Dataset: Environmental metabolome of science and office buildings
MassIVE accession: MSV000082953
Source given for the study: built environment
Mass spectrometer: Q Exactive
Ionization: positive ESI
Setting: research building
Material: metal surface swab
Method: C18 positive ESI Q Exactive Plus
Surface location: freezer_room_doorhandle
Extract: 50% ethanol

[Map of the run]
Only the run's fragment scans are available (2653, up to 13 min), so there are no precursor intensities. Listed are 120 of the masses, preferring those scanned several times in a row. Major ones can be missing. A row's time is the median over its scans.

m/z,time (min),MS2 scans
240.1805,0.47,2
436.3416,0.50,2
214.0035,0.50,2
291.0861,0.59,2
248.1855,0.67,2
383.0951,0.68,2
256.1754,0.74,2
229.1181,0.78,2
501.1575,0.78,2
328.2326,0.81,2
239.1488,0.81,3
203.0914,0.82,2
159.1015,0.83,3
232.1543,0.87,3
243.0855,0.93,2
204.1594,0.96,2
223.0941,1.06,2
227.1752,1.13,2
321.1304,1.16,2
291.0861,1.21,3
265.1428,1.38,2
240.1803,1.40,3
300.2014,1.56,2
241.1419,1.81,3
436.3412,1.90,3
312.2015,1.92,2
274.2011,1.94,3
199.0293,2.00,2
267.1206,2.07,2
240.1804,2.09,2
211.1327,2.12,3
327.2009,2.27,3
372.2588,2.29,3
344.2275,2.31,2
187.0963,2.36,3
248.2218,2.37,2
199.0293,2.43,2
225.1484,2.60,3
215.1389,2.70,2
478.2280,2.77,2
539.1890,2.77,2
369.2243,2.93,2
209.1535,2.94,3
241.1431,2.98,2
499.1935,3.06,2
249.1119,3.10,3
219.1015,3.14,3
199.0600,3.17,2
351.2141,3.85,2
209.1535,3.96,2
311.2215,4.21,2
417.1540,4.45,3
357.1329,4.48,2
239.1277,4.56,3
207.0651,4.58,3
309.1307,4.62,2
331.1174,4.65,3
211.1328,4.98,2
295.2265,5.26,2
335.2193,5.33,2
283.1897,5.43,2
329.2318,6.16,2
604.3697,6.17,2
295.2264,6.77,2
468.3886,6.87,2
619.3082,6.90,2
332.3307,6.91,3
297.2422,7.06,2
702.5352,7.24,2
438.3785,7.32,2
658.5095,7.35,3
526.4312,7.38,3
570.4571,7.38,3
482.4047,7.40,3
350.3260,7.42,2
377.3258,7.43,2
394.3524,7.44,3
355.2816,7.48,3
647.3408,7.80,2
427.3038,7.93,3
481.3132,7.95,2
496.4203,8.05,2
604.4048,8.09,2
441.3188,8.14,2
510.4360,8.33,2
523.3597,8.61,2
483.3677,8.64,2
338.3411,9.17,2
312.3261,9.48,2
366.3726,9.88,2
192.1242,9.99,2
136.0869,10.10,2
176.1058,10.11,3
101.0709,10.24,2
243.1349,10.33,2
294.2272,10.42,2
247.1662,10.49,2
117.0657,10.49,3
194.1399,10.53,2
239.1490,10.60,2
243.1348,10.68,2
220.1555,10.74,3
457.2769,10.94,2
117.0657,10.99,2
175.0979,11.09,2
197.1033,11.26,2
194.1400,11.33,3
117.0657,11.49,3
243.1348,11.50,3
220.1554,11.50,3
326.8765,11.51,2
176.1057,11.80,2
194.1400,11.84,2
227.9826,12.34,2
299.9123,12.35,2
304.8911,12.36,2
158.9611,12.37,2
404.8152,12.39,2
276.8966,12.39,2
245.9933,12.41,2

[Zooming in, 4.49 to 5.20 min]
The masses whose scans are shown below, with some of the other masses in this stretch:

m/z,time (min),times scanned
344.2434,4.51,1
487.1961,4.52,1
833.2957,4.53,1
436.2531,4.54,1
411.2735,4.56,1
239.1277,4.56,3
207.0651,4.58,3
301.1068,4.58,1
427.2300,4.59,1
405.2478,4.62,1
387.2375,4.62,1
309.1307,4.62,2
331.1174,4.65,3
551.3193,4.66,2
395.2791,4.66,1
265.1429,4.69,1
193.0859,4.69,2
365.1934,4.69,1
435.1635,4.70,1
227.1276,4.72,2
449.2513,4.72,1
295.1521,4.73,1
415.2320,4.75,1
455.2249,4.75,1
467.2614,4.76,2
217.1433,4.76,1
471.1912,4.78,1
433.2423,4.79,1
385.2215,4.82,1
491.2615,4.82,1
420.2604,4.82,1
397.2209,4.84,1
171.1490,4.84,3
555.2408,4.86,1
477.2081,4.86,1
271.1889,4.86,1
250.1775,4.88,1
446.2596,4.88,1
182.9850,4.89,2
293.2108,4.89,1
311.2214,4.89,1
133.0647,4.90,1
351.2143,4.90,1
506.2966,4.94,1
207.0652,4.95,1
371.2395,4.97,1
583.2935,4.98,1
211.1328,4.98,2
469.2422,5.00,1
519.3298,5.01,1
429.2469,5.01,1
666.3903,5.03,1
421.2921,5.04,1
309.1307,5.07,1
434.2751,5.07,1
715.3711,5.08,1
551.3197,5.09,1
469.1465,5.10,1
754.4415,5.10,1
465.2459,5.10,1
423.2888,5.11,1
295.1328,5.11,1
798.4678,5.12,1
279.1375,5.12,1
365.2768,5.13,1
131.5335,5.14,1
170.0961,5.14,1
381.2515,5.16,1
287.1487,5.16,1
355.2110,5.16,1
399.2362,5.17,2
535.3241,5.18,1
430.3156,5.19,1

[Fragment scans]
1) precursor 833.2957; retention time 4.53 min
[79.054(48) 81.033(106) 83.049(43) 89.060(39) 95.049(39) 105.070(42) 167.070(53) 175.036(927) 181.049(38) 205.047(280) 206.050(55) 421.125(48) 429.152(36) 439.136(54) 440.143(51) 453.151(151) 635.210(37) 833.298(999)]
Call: Tentative composition C42H50NaO16+. A better scan would help confirm this.
Chance of each structure for C42H50O16 [M+Na]+:
  14% COc1cc(C(O)C(CO)Oc2c(OC)cc(C3OCC4C(c5cc(OC)c(OC(CO)C(O)c6ccc(O)c(OC)c6)c(OC)c5)OCC34)cc2OC)ccc1O
  3% COc1cc(C(O)C(CO)Oc2ccc(C(O)C(CO)Oc3c(OC)cc(C4OCC5C(c6cc(OC)c(O)c(OC)c6)OCC45)cc3OC)cc2OC)ccc1O
  3% COc1cc(C(O)C(CO)Oc2c(OC)cc(C(O)C(CO)Oc3c(OC)cc(C4Oc5c(OC)cc(C=CCO)cc5C4CO)cc3OC)cc2OC)ccc1O
  3% COc1cc(C(O)C(CO)Oc2c(OC)cc(C3OCC4C(c5cc(OC)c(OC(CO)C(O)c6cccc(O)c6OC)c(OC)c5)OCC34)cc2OC)ccc1O
  77% something else
Peaks:
  79.054: C6H7+
  81.033: C5H5O+
  83.049: C5H7O+
  89.060: C4H9O2+
  95.049: C6H7O+
  105.070: C8H9+
  167.070: C9H11O3+
  175.036: C8H8NaO3+
  181.049: C9H9O4+
  205.047: C9H10NaO4+
  421.125: C22H22NaO7+
  439.136: C22H24NaO8+
  453.151: C23H26NaO8+
  833.298: C42H50NaO16+ (precursor)

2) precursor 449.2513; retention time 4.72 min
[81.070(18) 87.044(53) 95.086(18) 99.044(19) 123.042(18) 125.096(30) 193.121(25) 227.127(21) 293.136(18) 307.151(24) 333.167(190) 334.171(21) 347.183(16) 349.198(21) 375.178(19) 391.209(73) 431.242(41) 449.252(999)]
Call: Precursor loses H2O to 431.242. Fragments with one fitting formula: 125.096 C8H13O+, 99.044 C5H7O2+, 95.086 C7H11+, 87.044 C4H7O2+, 81.070 C6H9+. Ranked ion formulas (unconfirmed): C23H38NaO7+ 0.41.

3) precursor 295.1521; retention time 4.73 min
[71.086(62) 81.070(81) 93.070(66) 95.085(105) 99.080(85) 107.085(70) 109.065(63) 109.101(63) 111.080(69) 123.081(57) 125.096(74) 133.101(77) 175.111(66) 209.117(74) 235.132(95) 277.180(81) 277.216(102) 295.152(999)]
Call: Tentative composition C14H24NaO5+. This ion alone may not settle the call.
Peaks:
  71.086: C5H11+
  81.070: C6H9+
  93.070: C7H9+
  95.085: C7H11+
  99.080: C6H11O+
  107.085: C8H11+
  109.065: C7H9O+
  109.101: C8H13+
  111.080: C7H11O+
  123.081: C8H11O+
  125.096: C8H13O+
  133.101: C10H13+
  175.111: C12H15O+
  209.117: C12H17O3+
  235.132: C14H19O3+
  295.152: C14H24NaO5+ (precursor)

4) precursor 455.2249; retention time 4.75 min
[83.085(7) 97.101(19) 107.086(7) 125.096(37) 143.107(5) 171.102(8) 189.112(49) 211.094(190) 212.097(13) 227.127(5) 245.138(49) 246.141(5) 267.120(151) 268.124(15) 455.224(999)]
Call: Tentative composition C21H36NaO9+.
Peaks:
  97.101: C7H13+
  125.096: C8H13O+
  171.102: C9H15O3+
  189.112: C9H17O4+
  211.094: C9H16NaO4+
  245.138: C12H21O5+
  267.120: C12H20NaO5+
  455.224: C21H36NaO9+ (precursor)

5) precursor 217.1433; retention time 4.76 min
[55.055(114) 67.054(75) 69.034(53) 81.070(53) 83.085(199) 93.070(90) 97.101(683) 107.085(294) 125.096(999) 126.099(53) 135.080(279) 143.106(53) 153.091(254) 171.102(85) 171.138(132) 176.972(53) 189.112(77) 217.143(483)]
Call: [M+H]+ of C11H20O4; best candidate, uncertain: azelaic acid monoethyl ester, CCOC(=O)CCCCCCCC(=O)O.
Chance of each structure for C11H20O4 [M+H]+:
  54% azelaic acid monoethyl ester, CCOC(=O)CCCCCCCC(=O)O
  3% Undecanedioic acid, O=C(O)CCCCCCCCCC(=O)O
  43% something else
Peaks:
  55.055: C4H7+
  67.054: C5H7+
  69.034: C4H5O+
  81.070: C6H9+
  83.085: C6H11+
  93.070: C7H9+
  97.101: C7H13+
  107.085: C8H11+
  125.096: C8H13O+ (C3H8O3 lost)
  135.080: C9H11O+
  143.106: C8H15O2+ (C3H6O2 lost)
  153.091: C9H13O2+
  171.102: C9H15O3+ (C2H6O lost)
  171.138: C10H19O2+ (CH2O2 lost)
  189.112: C9H17O4+ (C2H4 lost)
  217.143: C11H21O4+ (precursor)

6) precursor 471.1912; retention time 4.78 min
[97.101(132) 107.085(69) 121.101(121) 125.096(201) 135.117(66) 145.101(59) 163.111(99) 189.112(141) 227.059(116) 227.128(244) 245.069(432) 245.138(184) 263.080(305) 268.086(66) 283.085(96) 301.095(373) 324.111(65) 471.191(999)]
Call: Fragments with one fitting formula: 163.111 C11H15O+, 145.101 C11H13+, 135.117 C10H15+, 125.096 C8H13O+, 121.101 C9H13+, 107.085 C8H11+, 97.101 C7H13+.

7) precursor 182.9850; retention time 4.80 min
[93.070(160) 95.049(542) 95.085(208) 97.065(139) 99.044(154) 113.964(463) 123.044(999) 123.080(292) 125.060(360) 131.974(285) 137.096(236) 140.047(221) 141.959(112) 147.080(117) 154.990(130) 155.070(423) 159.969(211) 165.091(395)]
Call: Likely iron adduct ion: FeC5H7N2O2+. A better scan would help confirm this.

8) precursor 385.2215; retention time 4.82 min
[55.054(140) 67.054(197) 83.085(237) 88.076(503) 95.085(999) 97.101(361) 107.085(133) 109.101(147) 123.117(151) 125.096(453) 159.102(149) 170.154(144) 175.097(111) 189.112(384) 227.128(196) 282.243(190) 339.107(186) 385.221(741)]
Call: Tentative composition C20H33O7+. This ion alone may not settle the call.
Peaks:
  55.054: C4H7+
  67.054: C5H7+
  83.085: C6H11+
  95.085: C7H11+
  97.101: C7H13+
  107.085: C8H11+
  109.101: C8H13+
  123.117: C9H15+
  125.096: C8H13O+
  159.102: C8H15O3+
  175.097: C8H15O4+
  189.112: C9H17O4+
  227.128: C12H19O4+
  385.221: C20H33O7+ (precursor)

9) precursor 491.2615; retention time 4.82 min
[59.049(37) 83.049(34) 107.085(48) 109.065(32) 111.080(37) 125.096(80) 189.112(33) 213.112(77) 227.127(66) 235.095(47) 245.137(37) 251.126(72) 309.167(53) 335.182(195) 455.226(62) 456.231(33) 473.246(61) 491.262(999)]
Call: Ion C25H40NaO8+, likely [M+Na]+ of C25H40O8; structure open. A better scan would help confirm this.
Peaks:
  59.049: C3H7O+
  83.049: C5H7O+
  107.085: C8H11+
  109.065: C7H9O+
  111.080: C7H11O+
  125.096: C8H13O+
  189.112: C9H17O4+
  213.112: C11H17O4+
  227.127: C12H19O4+
  235.095: C11H16NaO4+
  245.137: C12H21O5+
  251.126: C12H20NaO4+
  309.167: C15H26NaO5+
  335.182: C17H28NaO5+
  491.262: C25H40NaO8+ (precursor)

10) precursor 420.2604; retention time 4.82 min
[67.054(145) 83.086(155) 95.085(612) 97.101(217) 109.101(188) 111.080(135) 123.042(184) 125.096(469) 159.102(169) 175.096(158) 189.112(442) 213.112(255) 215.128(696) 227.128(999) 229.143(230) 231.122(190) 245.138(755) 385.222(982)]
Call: Tentative composition C20H38NO8+.
Peaks:
  67.054: C5H7+
  83.086: C6H11+
  95.085: C7H11+
  97.101: C7H13+
  109.101: C8H13+
  111.080: C7H11O+
  125.096: C8H13O+
  159.102: C8H15O3+
  175.096: C8H15O4+
  189.112: C9H17O4+
  213.112: C11H17O4+
  215.128: C11H19O4+
  227.128: C12H19O4+
  229.143: C12H21O4+
  231.122: C11H19O5+
  245.138: C12H21O5+
  385.222: C20H33O7+ (H2O + NH3 lost)

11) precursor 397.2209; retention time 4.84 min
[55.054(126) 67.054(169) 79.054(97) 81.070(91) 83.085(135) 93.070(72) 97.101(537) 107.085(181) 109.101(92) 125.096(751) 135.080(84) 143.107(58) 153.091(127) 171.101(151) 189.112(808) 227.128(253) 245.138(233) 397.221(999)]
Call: Tentative composition C21H33O7+. This ion alone may not settle the call.
Peaks:
  55.054: C4H7+
  67.054: C5H7+
  79.054: C6H7+
  81.070: C6H9+
  83.085: C6H11+
  93.070: C7H9+
  97.101: C7H13+
  107.085: C8H11+
  109.101: C8H13+
  125.096: C8H13O+
  135.080: C9H11O+
  143.107: C8H15O2+
  153.091: C9H13O2+
  171.101: C9H15O3+
  189.112: C9H17O4+
  227.128: C12H19O4+
  245.138: C12H21O5+
  397.221: C21H33O7+ (precursor)

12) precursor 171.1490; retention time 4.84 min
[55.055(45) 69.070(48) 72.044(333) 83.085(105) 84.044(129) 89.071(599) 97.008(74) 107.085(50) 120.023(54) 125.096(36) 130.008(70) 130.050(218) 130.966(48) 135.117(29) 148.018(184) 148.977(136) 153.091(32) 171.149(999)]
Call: Ion C9H19N2O+, likely [M+H]+ of C9H18N2O; structure open.
Chance of each structure for C9H18N2O [M+H]+:
  14% 3-Cyclohexyl-1,1-dimethylurea, CN(C)C(=O)NC1CCCCC1
  86% something else
Peaks:
  55.055: C4H7+
  69.070: C5H9+
  72.044: C3H6NO+ (C6H13N lost)
  83.085: C6H11+ (C3H8N2O lost)
  84.044: C4H6NO+ (C5H13N lost)
  89.071: C3H9N2O+ (C6H10 lost)
  107.085: C8H11+
  125.096: C8H13O+ (CH6N2 lost)
  171.149: C9H19N2O+ (precursor)

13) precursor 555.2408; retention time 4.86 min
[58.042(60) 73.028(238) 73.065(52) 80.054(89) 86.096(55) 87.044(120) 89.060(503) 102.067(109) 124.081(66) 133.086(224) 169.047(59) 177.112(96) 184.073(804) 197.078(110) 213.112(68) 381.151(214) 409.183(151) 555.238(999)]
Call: Precursor loses C6H10O4 to 409.183. Fragments with one fitting formula: 133.086 C6H13O3+, 89.060 C4H9O2+, 87.044 C4H7O2+, 86.096 C5H12N+, 73.065 C4H9O+, 73.028 C3H5O2+. Often a marker: 133.086 (polyethylene glycol unit), 89.060 (polyethylene glycol unit); isomers are possible. Ranked ion formulas (unconfirmed): C25H40NaO12+ 0.46.

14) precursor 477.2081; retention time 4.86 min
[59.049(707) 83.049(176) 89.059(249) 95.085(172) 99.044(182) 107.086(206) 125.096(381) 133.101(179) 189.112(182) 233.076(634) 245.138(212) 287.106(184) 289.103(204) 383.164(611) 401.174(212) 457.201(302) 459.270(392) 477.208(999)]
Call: Precursor loses HF to 457.201. Fragments with one fitting formula: 133.101 C10H13+, 125.096 C8H13O+, 107.086 C8H11+, 99.044 C5H7O2+, 95.085 C7H11+, 89.059 C4H9O2+, 83.049 C5H7O+, 59.049 C3H7O+. Often a marker: 89.059 (polyethylene glycol unit); isomers are possible.

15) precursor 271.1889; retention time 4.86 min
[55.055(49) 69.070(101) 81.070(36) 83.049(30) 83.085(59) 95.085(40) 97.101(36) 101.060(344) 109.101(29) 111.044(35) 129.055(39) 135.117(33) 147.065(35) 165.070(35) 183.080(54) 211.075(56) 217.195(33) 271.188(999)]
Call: Fragments with one fitting formula: 147.065 C6H11O4+, 135.117 C10H15+, 129.055 C6H9O3+, 111.044 C6H7O2+, 109.101 C8H13+, 101.060 C5H9O2+, 97.101 C7H13+, 95.085 C7H11+, 83.085 C6H11+, 83.049 C5H7O+, 81.070 C6H9+, 69.070 C5H9+, 55.055 C4H7+.

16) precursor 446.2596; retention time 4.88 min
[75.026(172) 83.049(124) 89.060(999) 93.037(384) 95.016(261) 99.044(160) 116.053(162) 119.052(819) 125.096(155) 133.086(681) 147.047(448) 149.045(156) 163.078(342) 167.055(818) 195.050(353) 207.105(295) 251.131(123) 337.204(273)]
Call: Fragments with one fitting formula: 133.086 C6H13O3+, 125.096 C8H13O+, 99.044 C5H7O2+, 89.060 C4H9O2+, 83.049 C5H7O+. Often a marker: 133.086 (polyethylene glycol unit), 89.060 (polyethylene glycol unit); isomers are possible.

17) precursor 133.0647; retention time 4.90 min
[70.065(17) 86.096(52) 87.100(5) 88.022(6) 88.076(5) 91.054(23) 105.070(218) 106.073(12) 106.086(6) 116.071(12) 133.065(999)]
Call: Precursor loses CO to 105.070, C2H2O to 91.054. Fragments with one fitting formula: 105.070 C8H9+, 91.054 C7H7+, 86.096 C5H12N+, 70.065 C4H8N+. Often a marker: 86.096 (leucine or isoleucine immonium); isomers are possible.

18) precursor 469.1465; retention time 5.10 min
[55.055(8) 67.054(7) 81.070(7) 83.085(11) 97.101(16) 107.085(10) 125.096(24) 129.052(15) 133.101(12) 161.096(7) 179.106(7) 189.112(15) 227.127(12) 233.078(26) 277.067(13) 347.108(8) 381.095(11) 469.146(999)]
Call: Ion C23H26NaO9+, likely [M+Na]+ of C23H26O9; structure open.
Peaks:
  55.055: C4H7+
  67.054: C5H7+
  81.070: C6H9+
  83.085: C6H11+
  97.101: C7H13+
  107.085: C8H11+
  125.096: C8H13O+
  129.052: C4H10NaO3+
  133.101: C10H13+
  161.096: C11H13O+
  179.106: C11H15O2+
  189.112: C9H17O4+
  227.127: C12H19O4+
  233.078: C11H14NaO4+
  381.095: C19H18NaO7+ (C4H8O2 lost)
  469.146: C23H26NaO9+ (precursor)

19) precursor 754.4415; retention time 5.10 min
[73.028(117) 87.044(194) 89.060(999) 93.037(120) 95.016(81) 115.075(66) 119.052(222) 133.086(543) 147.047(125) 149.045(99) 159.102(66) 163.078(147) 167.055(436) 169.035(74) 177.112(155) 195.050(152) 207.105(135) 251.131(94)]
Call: Fragments with one fitting formula: 159.102 C8H15O3+, 149.045 C5H9O5+, 133.086 C6H13O3+, 115.075 C6H11O2+, 89.060 C4H9O2+, 87.044 C4H7O2+, 73.028 C3H5O2+. Often a marker: 133.086 (polyethylene glycol unit), 89.060 (polyethylene glycol unit); isomers are possible.

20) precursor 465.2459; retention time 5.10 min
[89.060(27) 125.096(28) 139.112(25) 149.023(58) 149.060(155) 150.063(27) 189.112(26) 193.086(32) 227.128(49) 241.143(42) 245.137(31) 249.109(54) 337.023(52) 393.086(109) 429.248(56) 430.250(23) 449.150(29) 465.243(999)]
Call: Ion C23H38NaO8+, likely [M+Na]+ of C23H38O8; structure open. This ion alone may not settle the call.
Peaks:
  89.060: C4H9O2+
  125.096: C8H13O+
  139.112: C9H15O+
  149.023: C8H5O3+
  149.060: C9H9O2+
  189.112: C9H17O4+
  193.086: C11H13O3+
  227.128: C12H19O4+
  241.143: C13H21O4+
  245.137: C12H21O5+
  249.109: C12H18NaO4+
  429.248: C22H37O8+ (CHNa lost)
  465.243: C23H38NaO8+ (precursor)

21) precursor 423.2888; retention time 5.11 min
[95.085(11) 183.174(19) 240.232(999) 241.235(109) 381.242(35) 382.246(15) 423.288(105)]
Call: Likely CCCCCCCCCCCC(=O)NCCC[N+](C)(C)CC(O)CS(=O)(=O)[O-] or a close isomer (C20H42N2O5S, [M+H]+). Class: Fatty Acyls.
Peaks:
  240.232: C15H30NO+
  423.288: C20H43N2O5S+ (precursor)

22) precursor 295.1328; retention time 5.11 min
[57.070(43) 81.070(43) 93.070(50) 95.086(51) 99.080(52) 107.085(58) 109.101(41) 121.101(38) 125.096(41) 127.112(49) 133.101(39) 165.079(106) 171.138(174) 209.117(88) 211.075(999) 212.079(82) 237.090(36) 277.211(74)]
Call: Tentative composition C19H19O3+.
Peaks:
  57.070: C4H9+
  81.070: C6H9+
  93.070: C7H9+
  95.086: C7H11+
  99.080: C6H11O+
  107.085: C8H11+
  109.101: C8H13+
  125.096: C8H13O+
  211.075: C14H11O2+ (C5H8O lost)

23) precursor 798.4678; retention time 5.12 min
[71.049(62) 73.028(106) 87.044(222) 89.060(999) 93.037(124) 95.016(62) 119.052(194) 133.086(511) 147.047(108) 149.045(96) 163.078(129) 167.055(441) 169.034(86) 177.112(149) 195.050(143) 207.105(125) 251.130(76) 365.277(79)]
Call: Fragments with one fitting formula: 149.045 C5H9O5+, 133.086 C6H13O3+, 89.060 C4H9O2+, 87.044 C4H7O2+, 73.028 C3H5O2+, 71.049 C4H7O+. Often a marker: 133.086 (polyethylene glycol unit), 89.060 (polyethylene glycol unit); isomers are possible.

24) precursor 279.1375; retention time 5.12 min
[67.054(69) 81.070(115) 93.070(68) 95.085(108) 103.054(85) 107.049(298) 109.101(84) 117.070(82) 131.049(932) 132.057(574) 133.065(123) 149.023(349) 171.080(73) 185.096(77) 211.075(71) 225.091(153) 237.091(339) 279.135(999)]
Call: Precursor loses C3H6 to 237.091. Fragments with one fitting formula: 117.070 C9H9+, 109.101 C8H13+, 107.049 C7H7O+, 103.054 C8H7+, 95.085 C7H11+, 93.070 C7H9+, 81.070 C6H9+, 67.054 C5H7+.

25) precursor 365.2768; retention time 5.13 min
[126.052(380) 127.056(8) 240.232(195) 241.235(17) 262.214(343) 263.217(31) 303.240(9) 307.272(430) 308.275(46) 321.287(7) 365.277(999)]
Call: [M+Na]+ of C19H38N2O3: Lauramidopropyl betaine, CCCCCCCCCCCC(=O)NCCC[N+](C)(C)CC(=O)[O-], or an isomer much like it.
Peaks:
  126.052: C4H9NNaO2+
  240.232: C15H30NO+
  262.214: C15H29NNaO+
  307.272: C17H36N2NaO+ (C2H2O2 lost)
  365.277: C19H38N2NaO3+ (precursor)

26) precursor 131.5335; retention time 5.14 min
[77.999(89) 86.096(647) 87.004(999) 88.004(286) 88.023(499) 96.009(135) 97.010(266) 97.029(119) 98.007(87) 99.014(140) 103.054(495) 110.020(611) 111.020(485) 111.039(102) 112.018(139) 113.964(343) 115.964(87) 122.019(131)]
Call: Unknown.

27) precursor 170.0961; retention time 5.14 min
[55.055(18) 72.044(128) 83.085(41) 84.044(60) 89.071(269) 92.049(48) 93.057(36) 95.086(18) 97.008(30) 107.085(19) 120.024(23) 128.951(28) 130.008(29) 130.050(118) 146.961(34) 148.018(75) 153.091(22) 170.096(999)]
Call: Composition C12H12N+; not identified further.

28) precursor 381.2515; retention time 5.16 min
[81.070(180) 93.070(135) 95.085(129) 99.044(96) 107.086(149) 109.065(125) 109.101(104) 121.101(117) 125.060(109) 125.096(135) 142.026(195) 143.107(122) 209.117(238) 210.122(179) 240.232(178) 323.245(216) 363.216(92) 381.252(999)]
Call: Appears at about the same time as scan 25, and the two masses fit one molecule, C19H38N2O3, as [M+Na]+ there and [M+K]+ here. Without that clue: Precursor loses C2H8NO4P to 240.232. Fragments with one fitting formula: 143.107 C8H15O2+, 125.096 C8H13O+, 125.060 C7H9O2+, 121.101 C9H13+, 109.101 C8H13+, 109.065 C7H9O+, 107.086 C8H11+, 99.044 C5H7O2+, 95.085 C7H11+, 93.070 C7H9+, 81.070 C6H9+.

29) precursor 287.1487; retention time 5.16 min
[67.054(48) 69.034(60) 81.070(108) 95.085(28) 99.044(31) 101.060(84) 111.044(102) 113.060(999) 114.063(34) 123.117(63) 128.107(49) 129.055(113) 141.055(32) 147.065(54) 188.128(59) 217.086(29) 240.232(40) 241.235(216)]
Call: [M+H]+ of C14H22O6; best candidate, uncertain: C=C(C)C(=O)OCCOCCOCCOC(=O)C(=C)C. A better scan would help confirm this.
Chance of each structure for C14H22O6 [M+H]+:
  62% C=C(C)C(=O)OCCOCCOCCOC(=O)C(=C)C
  38% something else
Peaks:
  67.054: C5H7+
  69.034: C4H5O+
  81.070: C6H9+
  101.060: C5H9O2+
  111.044: C6H7O2+
  113.060: C6H9O2+
  123.117: C9H15+
  129.055: C6H9O3+
  147.065: C6H11O4+

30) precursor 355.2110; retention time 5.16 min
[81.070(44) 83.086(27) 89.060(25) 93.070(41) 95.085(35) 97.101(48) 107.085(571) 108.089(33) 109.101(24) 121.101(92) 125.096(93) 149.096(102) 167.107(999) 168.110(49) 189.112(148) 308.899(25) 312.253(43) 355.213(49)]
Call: Ion C19H31O6+, likely [M+H]+ of C19H30O6; structure open.
Peaks:
  81.070: C6H9+
  93.070: C7H9+
  97.101: C7H13+
  107.085: C8H11+
  121.101: C9H13+
  125.096: C8H13O+
  149.096: C10H13O+
  167.107: C10H15O2+
  189.112: C9H17O4+
  355.213: C19H31O6+ (precursor)

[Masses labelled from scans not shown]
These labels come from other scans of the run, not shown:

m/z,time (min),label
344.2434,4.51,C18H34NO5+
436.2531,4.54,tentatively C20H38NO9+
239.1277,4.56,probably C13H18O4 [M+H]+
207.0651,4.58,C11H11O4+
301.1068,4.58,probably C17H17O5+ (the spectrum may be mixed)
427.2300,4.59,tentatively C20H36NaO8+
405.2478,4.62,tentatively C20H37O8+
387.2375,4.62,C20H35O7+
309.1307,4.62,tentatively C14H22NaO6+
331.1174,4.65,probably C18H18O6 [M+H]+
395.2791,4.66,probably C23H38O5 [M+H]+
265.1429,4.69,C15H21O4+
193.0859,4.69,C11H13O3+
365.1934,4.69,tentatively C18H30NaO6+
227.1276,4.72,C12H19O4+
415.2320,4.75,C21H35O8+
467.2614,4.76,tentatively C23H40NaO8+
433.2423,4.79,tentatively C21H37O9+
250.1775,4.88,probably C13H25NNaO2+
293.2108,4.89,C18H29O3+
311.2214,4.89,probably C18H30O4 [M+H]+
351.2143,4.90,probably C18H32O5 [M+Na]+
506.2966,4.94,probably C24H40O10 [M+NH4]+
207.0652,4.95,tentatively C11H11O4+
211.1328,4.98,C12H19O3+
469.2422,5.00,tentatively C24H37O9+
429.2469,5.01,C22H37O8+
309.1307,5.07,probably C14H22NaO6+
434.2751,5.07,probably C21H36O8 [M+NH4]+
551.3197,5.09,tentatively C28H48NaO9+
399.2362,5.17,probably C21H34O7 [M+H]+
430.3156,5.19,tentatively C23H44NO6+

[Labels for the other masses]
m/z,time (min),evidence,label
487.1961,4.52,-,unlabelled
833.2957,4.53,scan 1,tentatively C42H50NaO16+
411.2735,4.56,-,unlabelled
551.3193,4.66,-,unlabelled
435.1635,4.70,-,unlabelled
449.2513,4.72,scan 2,unlabelled
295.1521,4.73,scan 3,tentatively C14H24NaO5+
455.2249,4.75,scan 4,tentatively C21H36NaO9+
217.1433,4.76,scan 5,"tentatively azelaic acid monoethyl ester, C11H20O4 [M+H]+"
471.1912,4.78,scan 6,unlabelled
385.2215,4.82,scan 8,tentatively C20H33O7+
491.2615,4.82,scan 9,probably C25H40O8 [M+Na]+
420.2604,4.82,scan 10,tentatively C20H38NO8+
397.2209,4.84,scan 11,tentatively C21H33O7+
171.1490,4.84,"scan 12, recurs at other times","probably C9H18N2O [M+H]+ (perhaps background, or a peak's tail)"
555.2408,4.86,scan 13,unlabelled
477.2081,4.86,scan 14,unlabelled
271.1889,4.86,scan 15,unlabelled
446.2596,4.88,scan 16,unlabelled
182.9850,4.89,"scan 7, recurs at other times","probably an iron adduct ion (perhaps background, or a peak's tail)"
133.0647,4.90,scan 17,unlabelled
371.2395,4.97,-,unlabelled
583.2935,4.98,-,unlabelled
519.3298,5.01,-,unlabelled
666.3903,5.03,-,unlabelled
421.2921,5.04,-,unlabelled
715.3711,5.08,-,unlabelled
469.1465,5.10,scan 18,probably C23H26O9 [M+Na]+
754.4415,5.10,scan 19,unlabelled
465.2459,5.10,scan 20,probably C23H38O8 [M+Na]+
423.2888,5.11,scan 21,"likely CCCCCCCCCCCC(=O)NCCC[N+](C)(C)CC(O)CS(=O)(=O)[O-] or an isomer, C20H42N2O5S [M+H]+, usually a lab contaminant"
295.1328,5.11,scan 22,tentatively C19H19O3+
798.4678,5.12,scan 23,unlabelled
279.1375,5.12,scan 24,unlabelled
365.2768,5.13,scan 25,"Lauramidopropyl betaine or an isomer, C19H38N2O3 [M+Na]+, usually a lab contaminant"
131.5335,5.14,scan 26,unlabelled
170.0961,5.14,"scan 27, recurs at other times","probably C12H12N+ (perhaps background, or a peak's tail)"
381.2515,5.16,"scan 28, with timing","probably [M+K]+ of the molecule that gives 365.2768 (Lauramidopropyl betaine or an isomer), usually a lab contaminant"
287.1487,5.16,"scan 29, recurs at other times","tentatively C=C(C)C(=O)OCCOCCOCCOC(=O)C(=C)C, C14H22O6 [M+H]+, usually a lab contaminant (perhaps background, or a peak's tail)"
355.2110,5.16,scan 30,probably C19H30O6 [M+H]+
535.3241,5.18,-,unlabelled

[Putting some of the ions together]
- At 5.13 min, 2 masses probably come from one molecule, Lauramidopropyl betaine or an isomer (C19H38N2O3), usually a lab contaminant: 365.2768 [M+Na]+ and 381.2515 [M+K]+.